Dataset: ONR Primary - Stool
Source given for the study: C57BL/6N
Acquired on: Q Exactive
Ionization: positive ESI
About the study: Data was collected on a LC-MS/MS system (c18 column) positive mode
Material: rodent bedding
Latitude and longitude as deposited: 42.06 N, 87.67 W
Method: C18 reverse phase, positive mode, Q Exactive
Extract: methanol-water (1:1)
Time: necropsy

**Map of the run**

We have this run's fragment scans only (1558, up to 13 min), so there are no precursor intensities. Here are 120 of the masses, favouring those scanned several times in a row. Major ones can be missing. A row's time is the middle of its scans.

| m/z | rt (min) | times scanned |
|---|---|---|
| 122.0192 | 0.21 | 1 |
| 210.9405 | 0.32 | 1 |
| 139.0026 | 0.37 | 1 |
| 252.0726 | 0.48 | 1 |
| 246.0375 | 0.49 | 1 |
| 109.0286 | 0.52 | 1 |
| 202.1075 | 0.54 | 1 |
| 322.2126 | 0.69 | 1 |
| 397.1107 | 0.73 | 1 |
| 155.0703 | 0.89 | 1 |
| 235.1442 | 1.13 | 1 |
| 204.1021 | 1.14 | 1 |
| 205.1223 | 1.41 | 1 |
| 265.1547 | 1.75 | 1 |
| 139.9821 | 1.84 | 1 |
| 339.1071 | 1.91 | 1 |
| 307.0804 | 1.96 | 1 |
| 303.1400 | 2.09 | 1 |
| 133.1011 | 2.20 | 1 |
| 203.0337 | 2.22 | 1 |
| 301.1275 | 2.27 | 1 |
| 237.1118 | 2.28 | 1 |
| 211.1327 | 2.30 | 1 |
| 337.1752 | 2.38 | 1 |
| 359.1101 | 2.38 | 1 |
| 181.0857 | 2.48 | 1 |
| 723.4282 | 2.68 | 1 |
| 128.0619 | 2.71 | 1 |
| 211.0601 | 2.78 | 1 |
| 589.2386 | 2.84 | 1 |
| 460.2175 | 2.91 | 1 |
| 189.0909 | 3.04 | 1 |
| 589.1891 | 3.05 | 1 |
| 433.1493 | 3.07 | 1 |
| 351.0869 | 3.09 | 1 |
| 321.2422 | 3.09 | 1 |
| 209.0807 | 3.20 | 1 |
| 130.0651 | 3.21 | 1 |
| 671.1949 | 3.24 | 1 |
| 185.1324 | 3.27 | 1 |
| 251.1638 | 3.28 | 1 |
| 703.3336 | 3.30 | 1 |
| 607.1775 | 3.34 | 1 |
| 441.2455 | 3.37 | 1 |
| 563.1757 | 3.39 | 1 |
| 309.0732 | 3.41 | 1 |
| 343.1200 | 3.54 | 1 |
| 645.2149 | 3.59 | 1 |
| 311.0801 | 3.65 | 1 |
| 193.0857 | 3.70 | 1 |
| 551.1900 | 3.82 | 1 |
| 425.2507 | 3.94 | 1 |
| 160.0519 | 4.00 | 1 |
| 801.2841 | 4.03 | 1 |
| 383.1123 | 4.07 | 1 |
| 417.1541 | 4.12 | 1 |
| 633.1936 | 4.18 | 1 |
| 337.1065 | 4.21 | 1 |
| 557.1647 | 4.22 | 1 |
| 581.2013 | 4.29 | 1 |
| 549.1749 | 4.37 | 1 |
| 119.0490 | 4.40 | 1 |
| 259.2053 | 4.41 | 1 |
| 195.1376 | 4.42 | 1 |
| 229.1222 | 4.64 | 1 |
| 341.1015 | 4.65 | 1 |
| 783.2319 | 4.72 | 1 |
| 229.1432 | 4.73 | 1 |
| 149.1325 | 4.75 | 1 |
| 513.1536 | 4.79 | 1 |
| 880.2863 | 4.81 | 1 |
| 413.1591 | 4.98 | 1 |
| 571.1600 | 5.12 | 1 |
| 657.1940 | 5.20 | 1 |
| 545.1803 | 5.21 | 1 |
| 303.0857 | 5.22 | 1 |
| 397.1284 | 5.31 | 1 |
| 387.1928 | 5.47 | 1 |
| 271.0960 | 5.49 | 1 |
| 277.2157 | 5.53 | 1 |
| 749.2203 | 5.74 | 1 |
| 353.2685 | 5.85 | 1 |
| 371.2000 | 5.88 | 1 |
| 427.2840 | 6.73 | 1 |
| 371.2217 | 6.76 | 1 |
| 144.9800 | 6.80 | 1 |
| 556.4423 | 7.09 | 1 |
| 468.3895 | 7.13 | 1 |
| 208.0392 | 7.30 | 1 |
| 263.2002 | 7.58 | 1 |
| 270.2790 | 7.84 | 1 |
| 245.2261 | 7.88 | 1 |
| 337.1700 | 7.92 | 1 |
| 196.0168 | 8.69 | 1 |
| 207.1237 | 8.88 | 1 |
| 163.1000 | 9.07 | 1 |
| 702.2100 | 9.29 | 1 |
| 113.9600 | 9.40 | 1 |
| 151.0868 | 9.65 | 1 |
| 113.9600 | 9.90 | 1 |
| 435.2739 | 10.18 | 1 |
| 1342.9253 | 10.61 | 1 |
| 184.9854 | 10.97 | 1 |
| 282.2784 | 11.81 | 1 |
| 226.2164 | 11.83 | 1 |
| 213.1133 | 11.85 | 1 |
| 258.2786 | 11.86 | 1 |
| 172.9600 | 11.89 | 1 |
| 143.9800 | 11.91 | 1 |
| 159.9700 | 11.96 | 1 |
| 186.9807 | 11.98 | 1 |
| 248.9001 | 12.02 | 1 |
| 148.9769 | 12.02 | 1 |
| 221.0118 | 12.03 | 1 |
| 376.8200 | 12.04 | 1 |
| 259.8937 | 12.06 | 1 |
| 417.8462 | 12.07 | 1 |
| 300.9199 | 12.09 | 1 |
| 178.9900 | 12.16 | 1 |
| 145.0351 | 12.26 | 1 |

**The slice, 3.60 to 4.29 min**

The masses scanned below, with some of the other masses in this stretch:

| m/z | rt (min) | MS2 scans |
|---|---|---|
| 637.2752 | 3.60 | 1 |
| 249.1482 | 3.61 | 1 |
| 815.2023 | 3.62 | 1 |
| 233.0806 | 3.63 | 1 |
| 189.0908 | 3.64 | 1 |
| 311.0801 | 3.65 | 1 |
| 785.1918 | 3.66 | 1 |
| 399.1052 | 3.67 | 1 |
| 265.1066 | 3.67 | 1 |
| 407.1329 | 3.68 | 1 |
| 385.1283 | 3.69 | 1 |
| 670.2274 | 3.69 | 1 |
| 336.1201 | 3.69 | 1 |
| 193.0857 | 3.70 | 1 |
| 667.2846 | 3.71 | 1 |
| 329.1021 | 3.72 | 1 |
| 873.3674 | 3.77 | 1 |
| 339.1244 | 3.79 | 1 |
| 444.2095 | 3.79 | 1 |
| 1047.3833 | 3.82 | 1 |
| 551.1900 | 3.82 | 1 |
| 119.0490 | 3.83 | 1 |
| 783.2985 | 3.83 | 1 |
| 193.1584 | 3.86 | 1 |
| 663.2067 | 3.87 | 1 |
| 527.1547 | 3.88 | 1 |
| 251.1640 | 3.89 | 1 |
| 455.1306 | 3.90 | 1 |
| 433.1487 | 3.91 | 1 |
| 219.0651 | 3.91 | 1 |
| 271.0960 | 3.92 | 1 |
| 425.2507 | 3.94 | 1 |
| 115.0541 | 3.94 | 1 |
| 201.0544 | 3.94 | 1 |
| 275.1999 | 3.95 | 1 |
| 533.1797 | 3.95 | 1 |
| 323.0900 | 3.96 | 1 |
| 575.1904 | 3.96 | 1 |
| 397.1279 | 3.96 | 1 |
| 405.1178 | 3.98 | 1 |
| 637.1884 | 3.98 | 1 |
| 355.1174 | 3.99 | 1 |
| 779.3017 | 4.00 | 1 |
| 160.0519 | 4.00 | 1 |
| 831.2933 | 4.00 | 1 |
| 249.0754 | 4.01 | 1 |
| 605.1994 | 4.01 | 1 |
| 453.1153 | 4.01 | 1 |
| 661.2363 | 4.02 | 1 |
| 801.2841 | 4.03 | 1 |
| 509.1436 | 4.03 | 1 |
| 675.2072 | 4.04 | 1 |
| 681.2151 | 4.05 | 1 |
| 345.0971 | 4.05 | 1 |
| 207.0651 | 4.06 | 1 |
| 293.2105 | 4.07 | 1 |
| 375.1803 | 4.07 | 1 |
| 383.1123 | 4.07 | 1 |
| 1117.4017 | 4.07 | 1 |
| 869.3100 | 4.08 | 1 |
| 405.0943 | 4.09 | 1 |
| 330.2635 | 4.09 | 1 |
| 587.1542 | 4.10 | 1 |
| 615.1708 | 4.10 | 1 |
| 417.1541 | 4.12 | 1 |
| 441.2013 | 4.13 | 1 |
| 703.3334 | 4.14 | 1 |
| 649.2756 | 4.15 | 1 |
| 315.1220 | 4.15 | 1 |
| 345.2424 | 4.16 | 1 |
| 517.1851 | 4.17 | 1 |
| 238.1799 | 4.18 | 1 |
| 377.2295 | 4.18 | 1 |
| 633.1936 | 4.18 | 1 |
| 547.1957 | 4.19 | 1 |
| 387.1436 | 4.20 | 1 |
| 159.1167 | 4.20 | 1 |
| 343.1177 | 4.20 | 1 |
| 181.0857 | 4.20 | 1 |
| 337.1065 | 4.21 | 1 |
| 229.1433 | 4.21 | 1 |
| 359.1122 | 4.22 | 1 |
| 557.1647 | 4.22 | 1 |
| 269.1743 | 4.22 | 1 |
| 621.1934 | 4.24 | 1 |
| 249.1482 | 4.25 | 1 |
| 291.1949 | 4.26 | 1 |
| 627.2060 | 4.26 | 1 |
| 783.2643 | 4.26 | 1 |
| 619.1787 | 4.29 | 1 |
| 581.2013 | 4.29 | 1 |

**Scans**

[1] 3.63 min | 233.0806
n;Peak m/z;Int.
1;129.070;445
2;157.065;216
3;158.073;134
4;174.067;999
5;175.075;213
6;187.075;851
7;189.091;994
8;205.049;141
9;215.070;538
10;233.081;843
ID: Ion C13H13O4+, likely [M+H]+ of C13H12O4; structure open.
Annotated peaks:
- 233.081: C13H13O4+ (precursor)
- 215.070: C13H11O3+ loss of H2O
- 205.049: C11H9O4+ loss of C2H4
- 189.091: C12H13O2+ loss of CO2
- 187.075: C12H11O2+ loss of CH2O2
- 175.075: C11H11O2+ loss of C2H2O2
- 174.067: C11H10O2+•
- 158.073: C11H10O+•
- 157.065: C11H9O+ loss of C2H4O3
- 129.070: C10H9+ loss of C3H4O4

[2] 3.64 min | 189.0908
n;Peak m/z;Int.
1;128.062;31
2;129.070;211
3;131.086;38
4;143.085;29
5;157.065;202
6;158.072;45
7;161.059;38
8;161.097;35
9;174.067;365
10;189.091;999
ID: The ion is C12H13O2+.
Annotated peaks:
- 189.091: C12H13O2+ (precursor)
- 174.067: C11H10O2+•
- 161.097: C11H13O+ loss of CO
- 161.059: C10H9O2+ loss of C2H4
- 158.072: C11H10O+•
- 157.065: C11H9O+ loss of CH4O
- 143.085: C11H11+ loss of CH2O2
- 131.086: C10H11+ loss of C2H2O2
- 129.070: C10H9+ loss of C2H4O2

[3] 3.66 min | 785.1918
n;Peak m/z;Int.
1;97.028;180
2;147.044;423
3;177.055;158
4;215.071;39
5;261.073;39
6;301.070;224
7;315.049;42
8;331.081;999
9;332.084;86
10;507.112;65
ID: Ion C37H37O19+, likely [M+H]+ of C37H36O19; structure open. Likely class: Flavonoids.
Annotated peaks:
- 507.112: C23H23O13+
- 331.081: C17H15O7+
- 315.049: C16H11O7+
- 301.070: C16H13O6+
- 177.055: C10H9O3+
- 147.044: C9H7O2+
- 97.028: C5H5O2+

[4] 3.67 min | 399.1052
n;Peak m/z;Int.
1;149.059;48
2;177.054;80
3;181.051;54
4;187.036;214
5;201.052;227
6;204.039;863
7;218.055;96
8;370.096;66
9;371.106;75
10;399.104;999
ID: Ion C19H20NaO8+, likely [M+Na]+ of C19H20O8; structure open.
Annotated peaks:
- 399.104: C19H20NaO8+ (precursor)
- 218.055: C10H11NaO4+•
- 204.039: C9H9NaO4+•
- 201.052: C10H10NaO3+ loss of C9H10O5
- 187.036: C9H8NaO3+
- 177.054: C10H9O3+
- 149.059: C9H9O2+
Possible structures for C19H20O8 [M+Na]+ (probability):
- 0.07 COc1cc(C(=O)COc2c(OC)cc(C=O)cc2OC)cc(OC)c1O (in silico)
- 0.06 COc1cc(C(=O)C(CO)Oc2c(OC)cc(C=O)cc2OC)ccc1O (in silico)
- 0.87 something else

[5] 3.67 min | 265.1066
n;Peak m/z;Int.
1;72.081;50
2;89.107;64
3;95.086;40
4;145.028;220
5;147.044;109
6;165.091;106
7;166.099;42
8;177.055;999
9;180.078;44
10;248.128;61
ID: Ion C14H17O5+, likely [M+H]+ of C14H16O5; structure open.
Annotated peaks:
- 177.055: C10H9O3+ loss of C4H8O2
- 165.091: C10H13O2+ loss of C4H4O3
- 147.044: C9H7O2+ loss of C5H10O3
- 145.028: C9H5O2+ loss of C5H12O3
Possible structures for C14H16O5 [M+H]+ (probability):
- 0.12 ethyl 5-(4-hydroxy-3-methoxyphenyl)-3-oxopent-4-enoate, CCOC(=O)CC(=O)C=Cc1ccc(O)c(OC)c1
- 0.04 COc1cc(C=CC(=O)OCC=CCO)ccc1O (in silico)
- 0.04 ethyl 3-(4-acetyloxy-3-methoxyphenyl)prop-2-enoate, CCOC(=O)C=Cc1ccc(OC(C)=O)c(OC)c1
- 0.80 something else

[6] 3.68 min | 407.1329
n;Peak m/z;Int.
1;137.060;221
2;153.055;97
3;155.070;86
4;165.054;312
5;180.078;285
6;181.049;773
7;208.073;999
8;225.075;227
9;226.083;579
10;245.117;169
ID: Ion C20H23O9+, likely [M+H]+ of C20H22O9; structure open.
Annotated peaks:
- 245.117: C15H17O3+ loss of C5H6O6
- 226.083: C11H14O5+•
- 225.075: C11H13O5+ loss of C9H10O4
- 208.073: C11H12O4+•
- 181.049: C9H9O4+
- 180.078: C10H12O3+•
- 165.054: C9H9O3+
- 155.070: C8H11O3+
- 153.055: C8H9O3+
- 137.060: C8H9O2+
Possible structures for C20H22O9 [M+H]+ (probability):
- 0.13 COc1cc(C(=O)C(CO)Oc2c(OC)cc(C=O)cc2OC)cc(OC)c1O (in silico)
- 0.87 something else

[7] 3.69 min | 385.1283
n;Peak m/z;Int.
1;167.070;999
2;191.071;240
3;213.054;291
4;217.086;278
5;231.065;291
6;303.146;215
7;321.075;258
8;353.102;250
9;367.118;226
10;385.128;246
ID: The ion is C21H21O7+.
Annotated peaks:
- 385.128: C21H21O7+ (precursor)
- 367.118: C21H19O6+ loss of H2O
- 353.102: C20H17O6+ loss of CH4O
- 321.075: C19H13O5+
- 231.065: C13H11O4+ loss of C8H10O3
- 217.086: C13H13O3+ loss of C8H8O4
- 213.054: C13H9O3+ loss of C8H12O4
- 191.071: C11H11O3+ loss of C10H10O4
- 167.070: C9H11O3+

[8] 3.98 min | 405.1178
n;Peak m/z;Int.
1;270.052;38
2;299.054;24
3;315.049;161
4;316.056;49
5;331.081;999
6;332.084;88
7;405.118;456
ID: Ion C20H21O9+, likely [M+H]+ of C20H20O9; structure open. Likely class: Flavonoids.
Annotated peaks:
- 405.118: C20H21O9+ (precursor)
- 331.081: C17H15O7+ loss of C3H6O2
- 315.049: C16H11O7+ loss of C4H10O2

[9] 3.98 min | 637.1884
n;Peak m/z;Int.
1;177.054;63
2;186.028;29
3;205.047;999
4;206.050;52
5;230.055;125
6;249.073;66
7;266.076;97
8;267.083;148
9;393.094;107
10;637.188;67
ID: Ion C31H34NaO13+, likely [M+Na]+ of C31H34O13; structure open.
Annotated peaks:
- 637.188: C31H34NaO13+ (precursor)
- 393.094: C20H18NaO7+
- 267.083: C11H16NaO6+
- 249.073: C11H14NaO5+
- 230.055: C11H11NaO4+•
- 205.047: C9H10NaO4+
- 177.054: C10H9O3+

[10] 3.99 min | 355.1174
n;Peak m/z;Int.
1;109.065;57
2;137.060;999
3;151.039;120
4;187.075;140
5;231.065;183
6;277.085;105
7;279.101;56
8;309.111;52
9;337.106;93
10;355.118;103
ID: The ion is C20H19O6+.
Annotated peaks:
- 355.118: C20H19O6+ (precursor)
- 337.106: C20H17O5+ loss of H2O
- 279.101: C18H15O3+ loss of C2H4O3
- 277.085: C18H13O3+ loss of C2H6O3
- 231.065: C13H11O4+ loss of C7H8O2
- 187.075: C12H11O2+ loss of C8H8O4
- 151.039: C8H7O3+
- 137.060: C8H9O2+
- 109.065: C7H9O+

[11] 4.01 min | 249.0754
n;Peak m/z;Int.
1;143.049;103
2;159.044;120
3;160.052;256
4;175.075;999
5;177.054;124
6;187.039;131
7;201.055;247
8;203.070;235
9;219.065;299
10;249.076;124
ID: The ion is C13H13O5+.
Annotated peaks:
- 249.076: C13H13O5+ (precursor)
- 219.065: C12H11O4+ loss of CH2O
- 203.070: C12H11O3+ loss of CH2O2
- 201.055: C12H9O3+ loss of CH4O2
- 187.039: C11H7O3+ loss of C2H6O2
- 177.054: C10H9O3+ loss of C3H4O2
- 175.075: C11H11O2+ loss of C2H2O3
- 160.052: C10H8O2+•
- 159.044: C10H7O2+ loss of C3H6O3
- 143.049: C10H7O+ loss of C3H6O4

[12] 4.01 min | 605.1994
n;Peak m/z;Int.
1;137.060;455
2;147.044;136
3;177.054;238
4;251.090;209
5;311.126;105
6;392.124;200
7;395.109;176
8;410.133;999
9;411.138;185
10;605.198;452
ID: Ion C31H34NaO11+, likely [M+Na]+ of C31H34O11; structure open.
Annotated peaks:
- 605.198: C31H34NaO11+ (precursor)
- 410.133: C21H23NaO7+•
- 395.109: C20H20NaO7+
- 392.124: C21H21NaO6+•
- 311.126: C17H20NaO4+
- 177.054: C10H9O3+
- 147.044: C9H7O2+
- 137.060: C8H9O2+

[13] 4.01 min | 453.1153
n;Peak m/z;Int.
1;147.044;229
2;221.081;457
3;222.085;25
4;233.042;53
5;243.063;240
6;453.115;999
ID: Ion C22H22NaO9+, likely [M+Na]+ of C22H22O9; structure open.
Annotated peaks:
- 453.115: C22H22NaO9+ (precursor)
- 243.063: C12H12NaO4+
- 233.042: C10H10NaO5+
- 221.081: C12H13O4+
- 147.044: C9H7O2+

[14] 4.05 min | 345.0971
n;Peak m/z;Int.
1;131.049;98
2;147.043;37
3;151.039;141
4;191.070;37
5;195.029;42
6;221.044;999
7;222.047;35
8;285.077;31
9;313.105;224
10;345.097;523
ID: Ion C18H17O7+, likely [M+H]+ of C18H16O7; structure open.
Annotated peaks:
- 345.097: C18H17O7+ (precursor)
- 221.044: C11H9O5+ loss of C7H8O2
- 195.029: C9H7O5+ loss of C9H10O2
- 151.039: C8H7O3+ loss of C10H10O4
- 131.049: C9H7O+

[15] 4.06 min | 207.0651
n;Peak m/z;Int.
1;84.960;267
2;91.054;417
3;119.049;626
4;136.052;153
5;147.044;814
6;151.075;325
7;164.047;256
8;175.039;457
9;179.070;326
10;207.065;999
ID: The ion is C11H11O4+.
Annotated peaks:
- 207.065: C11H11O4+ (precursor)
- 179.070: C10H11O3+ loss of CO
- 175.039: C10H7O3+ loss of CH4O
- 164.047: C9H8O3+•
- 151.075: C9H11O2+ loss of C2O2
- 147.044: C9H7O2+ loss of C2H4O2
- 136.052: C8H8O2+•
- 119.049: C8H7O+ loss of C3H4O3
- 91.054: C7H7+ loss of C4H4O4

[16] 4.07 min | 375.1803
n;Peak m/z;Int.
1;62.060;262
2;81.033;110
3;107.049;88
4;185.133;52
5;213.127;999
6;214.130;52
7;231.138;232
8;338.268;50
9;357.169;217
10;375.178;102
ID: The ion is C21H27O6+.
Annotated peaks:
- 375.178: C21H27O6+ (precursor)
- 357.169: C21H25O5+ loss of H2O
- 231.138: C15H19O2+ loss of C6H8O4
- 213.127: C15H17O+ loss of C6H10O5
- 185.133: C14H17+ loss of C7H10O6
- 107.049: C7H7O+
- 81.033: C5H5O+

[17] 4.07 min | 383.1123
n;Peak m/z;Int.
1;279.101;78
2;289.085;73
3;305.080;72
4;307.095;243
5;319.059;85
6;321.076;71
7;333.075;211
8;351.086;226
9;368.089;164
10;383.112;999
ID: The ion is C21H19O7+.
Annotated peaks:
- 383.112: C21H19O7+ (precursor)
- 368.089: C20H16O7+•
- 351.086: C20H15O6+ loss of CH4O
- 333.075: C20H13O5+
- 321.076: C19H13O5+ loss of C2H6O2
- 319.059: C19H11O5+
- 307.095: C19H15O4+ loss of C2H4O3
- 305.080: C19H13O4+ loss of C2H6O3
- 289.085: C19H13O3+ loss of C2H6O4
- 279.101: C18H15O3+ loss of C3H4O4

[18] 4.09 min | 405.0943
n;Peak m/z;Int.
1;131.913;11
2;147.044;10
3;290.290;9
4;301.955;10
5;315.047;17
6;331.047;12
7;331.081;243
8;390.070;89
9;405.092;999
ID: The ion is C21H18NaO7+. Another ion of the same compound would help confirm this.
Annotated peaks:
- 405.092: C21H18NaO7+ (precursor)
- 390.070: C20H15NaO7+•
- 331.081: C17H15O7+ loss of C4H3Na
- 315.047: C14H12NaO7+ loss of C7H6
- 147.044: C9H7O2+

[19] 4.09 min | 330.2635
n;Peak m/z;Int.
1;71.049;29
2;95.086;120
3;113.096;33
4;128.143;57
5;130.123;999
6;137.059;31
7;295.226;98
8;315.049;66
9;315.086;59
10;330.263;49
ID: The ion is C18H36NO4+.
Annotated peaks:
- 330.263: C18H36NO4+ (precursor)
- 295.226: C18H31O3+ loss of H2O + NH3
- 130.123: C7H16NO+
- 128.143: C8H18N+
- 95.086: C7H11+

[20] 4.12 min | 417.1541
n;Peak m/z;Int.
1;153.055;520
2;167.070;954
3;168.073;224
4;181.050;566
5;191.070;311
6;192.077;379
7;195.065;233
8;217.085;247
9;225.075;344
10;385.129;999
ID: The ion is C22H25O8+.
Annotated peaks:
- 385.129: C21H21O7+ loss of CH4O
- 225.075: C11H13O5+ loss of C11H12O3
- 217.085: C13H13O3+
- 195.065: C10H11O4+
- 192.077: C11H12O3+•
- 191.070: C11H11O3+
- 181.050: C9H9O4+
- 167.070: C9H11O3+
- 153.055: C8H9O3+

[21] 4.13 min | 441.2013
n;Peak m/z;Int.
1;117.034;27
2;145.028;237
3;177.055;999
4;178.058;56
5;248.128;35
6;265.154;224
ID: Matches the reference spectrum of Diferuloyl putrescine. Formula C24H28N2O6, ion [M+H]+, structure COc1cc(C=CC(=O)NCCCCNC(=O)C=Cc2ccc(O)c(OC)c2)ccc1O.
Annotated peaks:
- 265.154: C14H21N2O3+ loss of C10H8O3
- 248.128: C14H18NO3+ loss of C10H11NO3
- 177.055: C10H9O3+ feruloyl acylium
- 145.028: C9H5O2+
- 117.034: C8H5O+

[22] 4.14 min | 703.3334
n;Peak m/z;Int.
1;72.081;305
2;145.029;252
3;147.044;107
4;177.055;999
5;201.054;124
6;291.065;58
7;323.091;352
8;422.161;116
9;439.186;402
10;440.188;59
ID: Ion C38H47N4O9+, likely [M+H]+ of C38H46N4O9; structure open.
Annotated peaks:
- 439.186: C24H27N2O6+
- 422.161: C24H24NO6+
- 323.091: C19H15O5+
- 291.065: C18H11O4+
- 201.054: C12H9O3+
- 177.055: C10H9O3+
- 147.044: C9H7O2+
- 145.029: C9H5O2+
- 72.081: C4H10N+

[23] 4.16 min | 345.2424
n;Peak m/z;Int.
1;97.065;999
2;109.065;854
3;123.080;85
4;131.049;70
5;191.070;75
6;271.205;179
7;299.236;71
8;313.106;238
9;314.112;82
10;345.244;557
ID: Ion C22H33O3+, likely [M+H]+ of C22H32O3; structure open. Likely class: Steroids and steroid derivatives.
Annotated peaks:
- 345.244: C22H33O3+ (precursor)
- 299.236: C21H31O+ loss of CH2O2
- 271.205: C19H27O+ loss of C3H6O2
- 191.070: C11H11O3+ loss of C11H22
- 131.049: C9H7O+
- 123.080: C8H11O+
- 109.065: C7H9O+
- 97.065: C6H9O+
Possible structures for C22H32O3 [M+H]+ (probability):
- 0.28 3-oxo-23,24-bisnor-4-cholenoate, CC(C(=O)O)C1CCC2C3CCC4=CC(=O)CCC4(C)C3CCC12C
- 0.10 Testosterone propionate, CCC(=O)OC1CCC2C3CC=C4CC(=O)CCC4(C)C3CCC12C
- 0.05 CC(O)(C=O)C1CCC2C3CCC4=CC(=O)CCC4(C)C3CCC21C
- 0.57 something else

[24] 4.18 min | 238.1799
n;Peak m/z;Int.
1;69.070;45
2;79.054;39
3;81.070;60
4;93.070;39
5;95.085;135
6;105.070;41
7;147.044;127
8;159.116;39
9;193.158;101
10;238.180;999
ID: The ion is C14H24NO2+.
Annotated peaks:
- 238.180: C14H24NO2+ (precursor)
- 193.158: C13H21O+ loss of CH3NO
- 159.116: C12H15+
- 105.070: C8H9+ loss of C6H15NO2
- 95.085: C7H11+ loss of C7H13NO2
- 93.070: C7H9+ loss of C7H15NO2
- 81.070: C6H9+ loss of C8H15NO2
- 79.054: C6H7+ loss of C8H17NO2
- 69.070: C5H9+ loss of C9H15NO2

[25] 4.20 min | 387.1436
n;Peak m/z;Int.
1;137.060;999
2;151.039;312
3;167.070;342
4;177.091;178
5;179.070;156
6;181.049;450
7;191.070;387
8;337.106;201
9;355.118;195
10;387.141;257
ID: The ion is C21H23O7+.
Annotated peaks:
- 387.141: C21H23O7+ (precursor)
- 355.118: C20H19O6+ loss of CH4O
- 337.106: C20H17O5+
- 191.070: C11H11O3+ loss of C10H12O4
- 181.049: C9H9O4+
- 179.070: C10H11O3+
- 177.091: C11H13O2+
- 167.070: C9H11O3+
- 151.039: C8H7O3+
- 137.060: C8H9O2+

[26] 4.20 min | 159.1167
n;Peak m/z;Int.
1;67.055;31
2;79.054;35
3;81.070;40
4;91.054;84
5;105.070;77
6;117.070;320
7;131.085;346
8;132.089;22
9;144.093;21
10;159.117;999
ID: The ion is C12H15+.
Annotated peaks:
- 159.117: C12H15+ (precursor)
- 131.085: C10H11+ loss of C2H4
- 117.070: C9H9+ loss of C3H6
- 105.070: C8H9+ loss of C4H6
- 91.054: C7H7+ loss of C5H8
- 81.070: C6H9+ loss of C6H6
- 79.054: C6H7+ loss of C6H8
- 67.055: C5H7+ loss of C7H8

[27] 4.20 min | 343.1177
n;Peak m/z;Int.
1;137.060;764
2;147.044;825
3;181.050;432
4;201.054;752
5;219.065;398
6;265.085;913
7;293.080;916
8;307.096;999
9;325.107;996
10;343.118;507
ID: The ion is C19H19O6+.
Annotated peaks:
- 343.118: C19H19O6+ (precursor)
- 325.107: C19H17O5+ loss of H2O
- 307.096: C19H15O4+ loss of 2 H2O
- 293.080: C18H13O4+
- 265.085: C17H13O3+ loss of C2H6O3
- 219.065: C12H11O4+ loss of C7H8O2
- 201.054: C12H9O3+ loss of C7H10O3
- 181.050: C9H9O4+ loss of C10H10O2
- 147.044: C9H7O2+ loss of C10H12O4
- 137.060: C8H9O2+

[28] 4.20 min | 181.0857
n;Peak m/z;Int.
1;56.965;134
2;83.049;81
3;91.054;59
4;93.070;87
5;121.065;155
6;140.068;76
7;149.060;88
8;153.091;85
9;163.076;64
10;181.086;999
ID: The ion is C10H13O3+.
Annotated peaks:
- 181.086: C10H13O3+ (precursor)
- 163.076: C10H11O2+ loss of H2O
- 153.091: C9H13O2+ loss of CO
- 149.060: C9H9O2+ loss of CH4O
- 121.065: C8H9O+ loss of C2H4O2
- 93.070: C7H9+ loss of C3H4O3
- 91.054: C7H7+ loss of C3H6O3
- 83.049: C5H7O+ loss of C5H6O2

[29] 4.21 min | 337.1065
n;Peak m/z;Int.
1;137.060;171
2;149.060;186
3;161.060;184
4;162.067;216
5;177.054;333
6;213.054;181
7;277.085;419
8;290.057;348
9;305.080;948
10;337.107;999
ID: The ion is C20H17O5+.
Annotated peaks:
- 337.107: C20H17O5+ (precursor)
- 305.080: C19H13O4+ loss of CH4O
- 290.057: C18H10O4+•
- 277.085: C18H13O3+ loss of C2H4O2
- 213.054: C13H9O3+ loss of C7H8O2
- 177.054: C10H9O3+ loss of C10H8O2
- 162.067: C10H10O2+•
- 161.060: C10H9O2+ loss of C10H8O3
- 149.060: C9H9O2+ loss of C11H8O3
- 137.060: C8H9O2+
Possible structures for C20H18O6 [M+H-H2O]+ (probability):
- 0.09 COc1cc(C=C(C=O)Oc2ccc(C=CC=O)cc2OC)ccc1O
- 0.09 COc1cc(C2Oc3c(OC)cc(C=CC=O)cc3C2C=O)ccc1O
- 0.06 COc1cc(C=C(C=O)c2c(C=CC=O)ccc(OC)c2O)ccc1O
- 0.76 something else

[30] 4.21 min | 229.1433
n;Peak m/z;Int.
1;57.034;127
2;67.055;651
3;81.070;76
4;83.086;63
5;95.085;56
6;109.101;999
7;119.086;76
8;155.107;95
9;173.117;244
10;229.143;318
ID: Ion C12H21O4+, likely [M+H]+ of C12H20O4; structure open.
Annotated peaks:
- 229.143: C12H21O4+ (precursor)
- 173.117: C9H17O3+ loss of C3H4O
- 155.107: C9H15O2+ loss of C3H6O2
- 119.086: C9H11+
- 109.101: C8H13+ loss of C4H8O4
- 95.085: C7H11+ loss of C5H10O4
- 83.086: C6H11+ loss of C6H10O4
- 81.070: C6H9+ loss of C6H12O4
- 67.055: C5H7+ loss of C7H14O4
- 57.034: C3H5O+ loss of C9H16O3

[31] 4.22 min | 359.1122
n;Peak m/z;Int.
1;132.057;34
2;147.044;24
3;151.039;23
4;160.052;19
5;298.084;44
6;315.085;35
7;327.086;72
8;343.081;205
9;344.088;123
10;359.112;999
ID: Ion C19H19O7+, likely [M+H]+ of C19H18O7; structure open.
Annotated peaks:
- 359.112: C19H19O7+ (precursor)
- 344.088: C18H16O7+•
- 343.081: C18H15O7+ loss of CH4
- 327.086: C18H15O6+ loss of CH4O
- 298.084: C17H14O5+•
- 151.039: C8H7O3+
- 147.044: C9H7O2+
- 132.057: C9H8O+•
Possible structures for C19H18O7 [M+H]+ (probability):
- 0.27 COc1cc(OC)c2c(=O)c(O)c(-c3ccc(OC)c(OC)c3)oc2c1
- 0.73 something else

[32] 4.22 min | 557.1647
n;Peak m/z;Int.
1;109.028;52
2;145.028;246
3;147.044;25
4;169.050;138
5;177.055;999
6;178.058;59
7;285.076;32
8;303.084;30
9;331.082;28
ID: The ion is C28H29O12+.
Annotated peaks:
- 177.055: C10H9O3+
- 169.050: C8H9O4+
- 145.028: C9H5O2+
- 109.028: C6H5O2+

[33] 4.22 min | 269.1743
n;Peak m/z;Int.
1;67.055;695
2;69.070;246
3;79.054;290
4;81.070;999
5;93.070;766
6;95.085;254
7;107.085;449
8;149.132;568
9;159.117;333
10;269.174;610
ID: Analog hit: Dodecanedioic acid | O=C(O)CCCCCCCCCCC(=O)O | [M+H-H2O]+ | delta +56.0262 | +C3H4O. That gives C15H25O4+. The formula is firmer than the structure.
Annotated peaks:
- 269.174: C15H25O4+ (precursor)
- 159.117: C12H15+
- 149.132: C11H17+ loss of C4H8O4
- 107.085: C8H11+ loss of C7H14O4
- 95.085: C7H11+ loss of C8H14O4
- 93.070: C7H9+ loss of C8H16O4
- 81.070: C6H9+ loss of C9H16O4
- 79.054: C6H7+ loss of C9H18O4
- 69.070: C5H9+
- 67.055: C5H7+

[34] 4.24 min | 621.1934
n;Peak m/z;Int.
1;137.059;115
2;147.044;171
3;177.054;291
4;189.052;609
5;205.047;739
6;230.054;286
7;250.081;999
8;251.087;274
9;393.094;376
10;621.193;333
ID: Ion C31H34NaO12+, likely [M+Na]+ of C31H34O12; structure open.
Annotated peaks:
- 621.193: C31H34NaO12+ (precursor)
- 393.094: C20H18NaO7+
- 250.081: C11H15NaO5+•
- 230.054: C11H11NaO4+•
- 205.047: C9H10NaO4+
- 189.052: C9H10NaO3+
- 177.054: C10H9O3+
- 147.044: C9H7O2+
- 137.059: C8H9O2+
Possible structures for C31H34O12 [M+Na]+ (probability):
- 0.12 COc1cc(C(O)C(CO)Oc2c(OC)cc(C3Oc4c(O)cc(C=CC=O)cc4C3CO)cc2OC)cc(OC)c1O (in silico)
- 0.03 COc1cc(C(O)C(CO)Oc2c(OC)cc(C3Oc4c(OC)cc(C=CC(=O)O)cc4C3CO)cc2OC)ccc1O (in silico)
- 0.85 something else

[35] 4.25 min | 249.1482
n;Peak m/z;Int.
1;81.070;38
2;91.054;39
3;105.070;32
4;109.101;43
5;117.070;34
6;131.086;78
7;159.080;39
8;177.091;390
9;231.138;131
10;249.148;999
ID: Ion C15H21O3+, likely [M+H]+ of C15H20O3; structure open.
Annotated peaks:
- 249.148: C15H21O3+ (precursor)
- 231.138: C15H19O2+ loss of H2O
- 177.091: C11H13O2+ loss of C4H8O
- 159.080: C11H11O+ loss of C4H10O2
- 131.086: C10H11+ loss of C5H10O3
- 117.070: C9H9+ loss of C6H12O3
- 109.101: C8H13+ loss of C7H8O3
- 105.070: C8H9+ loss of C7H12O3
- 91.054: C7H7+ loss of C8H14O3
- 81.070: C6H9+ loss of C9H12O3

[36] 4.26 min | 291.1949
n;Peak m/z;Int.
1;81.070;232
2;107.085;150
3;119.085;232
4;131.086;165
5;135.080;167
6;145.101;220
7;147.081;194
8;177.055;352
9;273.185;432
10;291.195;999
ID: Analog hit: FA 18:2;O3 | [M+H-2H2O]+ | delta -2.0157 | -H2. Ion formula C18H27O3+. Treat the relationship as a lead only.
Annotated peaks:
- 291.195: C18H27O3+ (precursor)
- 273.185: C18H25O2+ loss of H2O
- 147.081: C10H11O+ loss of C8H16O2
- 145.101: C11H13+ loss of C7H14O3
- 135.080: C9H11O+ loss of C9H16O2
- 131.086: C10H11+ loss of C8H16O3
- 119.085: C9H11+ loss of C9H16O3
- 107.085: C8H11+ loss of C10H16O3
- 81.070: C6H9+

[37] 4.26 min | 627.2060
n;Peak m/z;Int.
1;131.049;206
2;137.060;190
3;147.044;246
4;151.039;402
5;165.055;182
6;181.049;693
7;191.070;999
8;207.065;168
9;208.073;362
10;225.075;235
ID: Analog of HDPP-syringaresinol (COc1cc(C(=O)C(CO)Oc2c(OC)cc(C3OCC4C(c5cc(OC)c(O)c(OC)c5)OCC34)cc2OC)cc(OC)c1O); mass difference -16.0313, -CH4. Formula C32H34O13, [M+H]+. The scaffold is a hypothesis.
Annotated peaks:
- 225.075: C11H13O5+
- 208.073: C11H12O4+•
- 207.065: C11H11O4+
- 191.070: C11H11O3+
- 181.049: C9H9O4+
- 165.055: C9H9O3+
- 151.039: C8H7O3+
- 147.044: C9H7O2+
- 137.060: C8H9O2+
- 131.049: C9H7O+

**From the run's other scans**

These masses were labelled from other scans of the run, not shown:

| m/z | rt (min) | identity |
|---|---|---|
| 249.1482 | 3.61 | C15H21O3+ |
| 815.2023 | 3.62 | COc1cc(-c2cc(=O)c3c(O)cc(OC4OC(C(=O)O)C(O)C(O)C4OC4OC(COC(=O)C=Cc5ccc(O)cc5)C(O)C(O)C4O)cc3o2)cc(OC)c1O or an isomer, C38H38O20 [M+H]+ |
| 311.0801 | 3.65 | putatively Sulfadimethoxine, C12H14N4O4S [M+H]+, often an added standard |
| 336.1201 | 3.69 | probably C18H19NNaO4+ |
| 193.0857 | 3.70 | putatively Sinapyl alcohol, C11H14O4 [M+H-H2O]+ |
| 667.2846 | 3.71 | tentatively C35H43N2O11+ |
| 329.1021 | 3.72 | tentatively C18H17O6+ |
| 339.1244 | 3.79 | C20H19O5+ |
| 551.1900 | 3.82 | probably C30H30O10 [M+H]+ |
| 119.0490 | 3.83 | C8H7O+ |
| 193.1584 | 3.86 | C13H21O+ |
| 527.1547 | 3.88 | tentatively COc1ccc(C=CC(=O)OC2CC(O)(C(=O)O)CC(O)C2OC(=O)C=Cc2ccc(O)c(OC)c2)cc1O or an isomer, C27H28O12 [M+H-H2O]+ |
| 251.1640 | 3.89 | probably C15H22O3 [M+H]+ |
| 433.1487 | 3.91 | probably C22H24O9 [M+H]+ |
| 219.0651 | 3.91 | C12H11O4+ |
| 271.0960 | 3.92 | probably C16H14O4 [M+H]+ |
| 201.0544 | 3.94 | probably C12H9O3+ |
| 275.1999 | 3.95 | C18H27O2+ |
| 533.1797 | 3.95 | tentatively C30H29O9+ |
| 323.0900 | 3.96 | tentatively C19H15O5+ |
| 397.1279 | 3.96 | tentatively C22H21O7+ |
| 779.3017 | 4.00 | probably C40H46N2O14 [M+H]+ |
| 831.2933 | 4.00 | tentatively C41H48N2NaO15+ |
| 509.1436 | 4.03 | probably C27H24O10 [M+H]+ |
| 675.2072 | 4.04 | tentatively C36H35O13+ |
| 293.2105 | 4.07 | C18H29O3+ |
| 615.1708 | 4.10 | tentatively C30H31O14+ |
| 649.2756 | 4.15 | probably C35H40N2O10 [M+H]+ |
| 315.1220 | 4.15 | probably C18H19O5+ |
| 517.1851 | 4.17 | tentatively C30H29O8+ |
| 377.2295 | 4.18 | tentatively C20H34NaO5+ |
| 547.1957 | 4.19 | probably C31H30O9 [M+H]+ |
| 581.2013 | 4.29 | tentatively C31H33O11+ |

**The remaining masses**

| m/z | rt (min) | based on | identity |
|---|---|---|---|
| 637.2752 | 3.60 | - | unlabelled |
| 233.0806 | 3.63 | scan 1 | probably C13H12O4 [M+H]+ |
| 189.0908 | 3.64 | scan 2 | C12H13O2+ |
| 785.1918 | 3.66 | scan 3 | probably C37H36O19 [M+H]+ |
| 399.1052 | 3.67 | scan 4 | probably C19H20O8 [M+Na]+ |
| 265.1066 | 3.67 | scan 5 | probably C14H16O5 [M+H]+ |
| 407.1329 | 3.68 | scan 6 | probably C20H22O9 [M+H]+ |
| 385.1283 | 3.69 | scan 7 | C21H21O7+ |
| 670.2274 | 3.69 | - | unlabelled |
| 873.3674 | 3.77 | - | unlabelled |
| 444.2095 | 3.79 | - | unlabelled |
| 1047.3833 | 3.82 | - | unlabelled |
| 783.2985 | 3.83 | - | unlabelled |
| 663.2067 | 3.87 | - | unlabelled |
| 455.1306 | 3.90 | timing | probably [M+Na]+ of the molecule that gives 433.1487 (C22H24O9) |
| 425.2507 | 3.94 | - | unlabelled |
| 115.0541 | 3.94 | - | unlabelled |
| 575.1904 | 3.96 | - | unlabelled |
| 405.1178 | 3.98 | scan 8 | probably C20H20O9 [M+H]+ |
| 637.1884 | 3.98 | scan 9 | probably C31H34O13 [M+Na]+ |
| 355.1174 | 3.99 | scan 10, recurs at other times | C20H19O6+ (perhaps background, or a peak's tail) |
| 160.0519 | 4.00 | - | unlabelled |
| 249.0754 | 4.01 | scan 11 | C13H13O5+ |
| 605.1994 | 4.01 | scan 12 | probably C31H34O11 [M+Na]+ |
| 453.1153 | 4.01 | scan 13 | probably C22H22O9 [M+Na]+ |
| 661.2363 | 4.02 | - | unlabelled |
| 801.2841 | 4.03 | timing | probably [M+Na]+ of the molecule that gives 779.3017 (C40H46N2O14) |
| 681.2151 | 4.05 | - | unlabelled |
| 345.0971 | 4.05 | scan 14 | probably C18H16O7 [M+H]+ |
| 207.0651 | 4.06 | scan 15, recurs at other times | C11H11O4+ (perhaps background, or a peak's tail) |
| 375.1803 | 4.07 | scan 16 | C21H27O6+ |
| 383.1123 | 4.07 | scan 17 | C21H19O7+ |
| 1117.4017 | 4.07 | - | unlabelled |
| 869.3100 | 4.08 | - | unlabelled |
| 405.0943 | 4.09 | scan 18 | probably C21H18NaO7+ |
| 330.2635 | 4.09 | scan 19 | C18H36NO4+ |
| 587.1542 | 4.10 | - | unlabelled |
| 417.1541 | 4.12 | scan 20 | C22H25O8+ |
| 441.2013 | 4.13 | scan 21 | putatively Diferuloyl putrescine, C24H28N2O6 [M+H]+ |
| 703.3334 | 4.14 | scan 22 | probably C38H46N4O9 [M+H]+ |
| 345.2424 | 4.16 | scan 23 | probably C22H32O3 [M+H]+ |
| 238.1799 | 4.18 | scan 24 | C14H24NO2+ |
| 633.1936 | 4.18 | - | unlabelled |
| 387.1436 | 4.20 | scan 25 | C21H23O7+ |
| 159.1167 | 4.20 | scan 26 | C12H15+ |
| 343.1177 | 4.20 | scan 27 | C19H19O6+ |
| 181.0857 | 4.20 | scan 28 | C10H13O3+ |
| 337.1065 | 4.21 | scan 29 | C20H17O5+ |
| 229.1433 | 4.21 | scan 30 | probably C12H20O4 [M+H]+ |
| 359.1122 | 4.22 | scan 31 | probably C19H18O7 [M+H]+ |
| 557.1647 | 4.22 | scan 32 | C28H29O12+ |
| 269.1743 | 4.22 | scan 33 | C15H25O4+ |
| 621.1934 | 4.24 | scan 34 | probably C31H34O12 [M+Na]+ |
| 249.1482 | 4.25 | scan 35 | probably C15H20O3 [M+H]+ |
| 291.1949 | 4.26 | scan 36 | C18H27O3+ |
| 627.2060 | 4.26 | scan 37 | probably C32H34O13 [M+H]+ |
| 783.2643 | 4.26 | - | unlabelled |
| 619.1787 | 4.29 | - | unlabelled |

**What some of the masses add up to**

- At 3.91 min, 2 masses probably come from one molecule, C22H24O9: 433.1487 [M+H]+ and 455.1306 [M+Na]+.
- At 4.00 min, 2 masses probably come from one molecule, C40H46N2O14: 779.3017 [M+H]+ and 801.2841 [M+Na]+.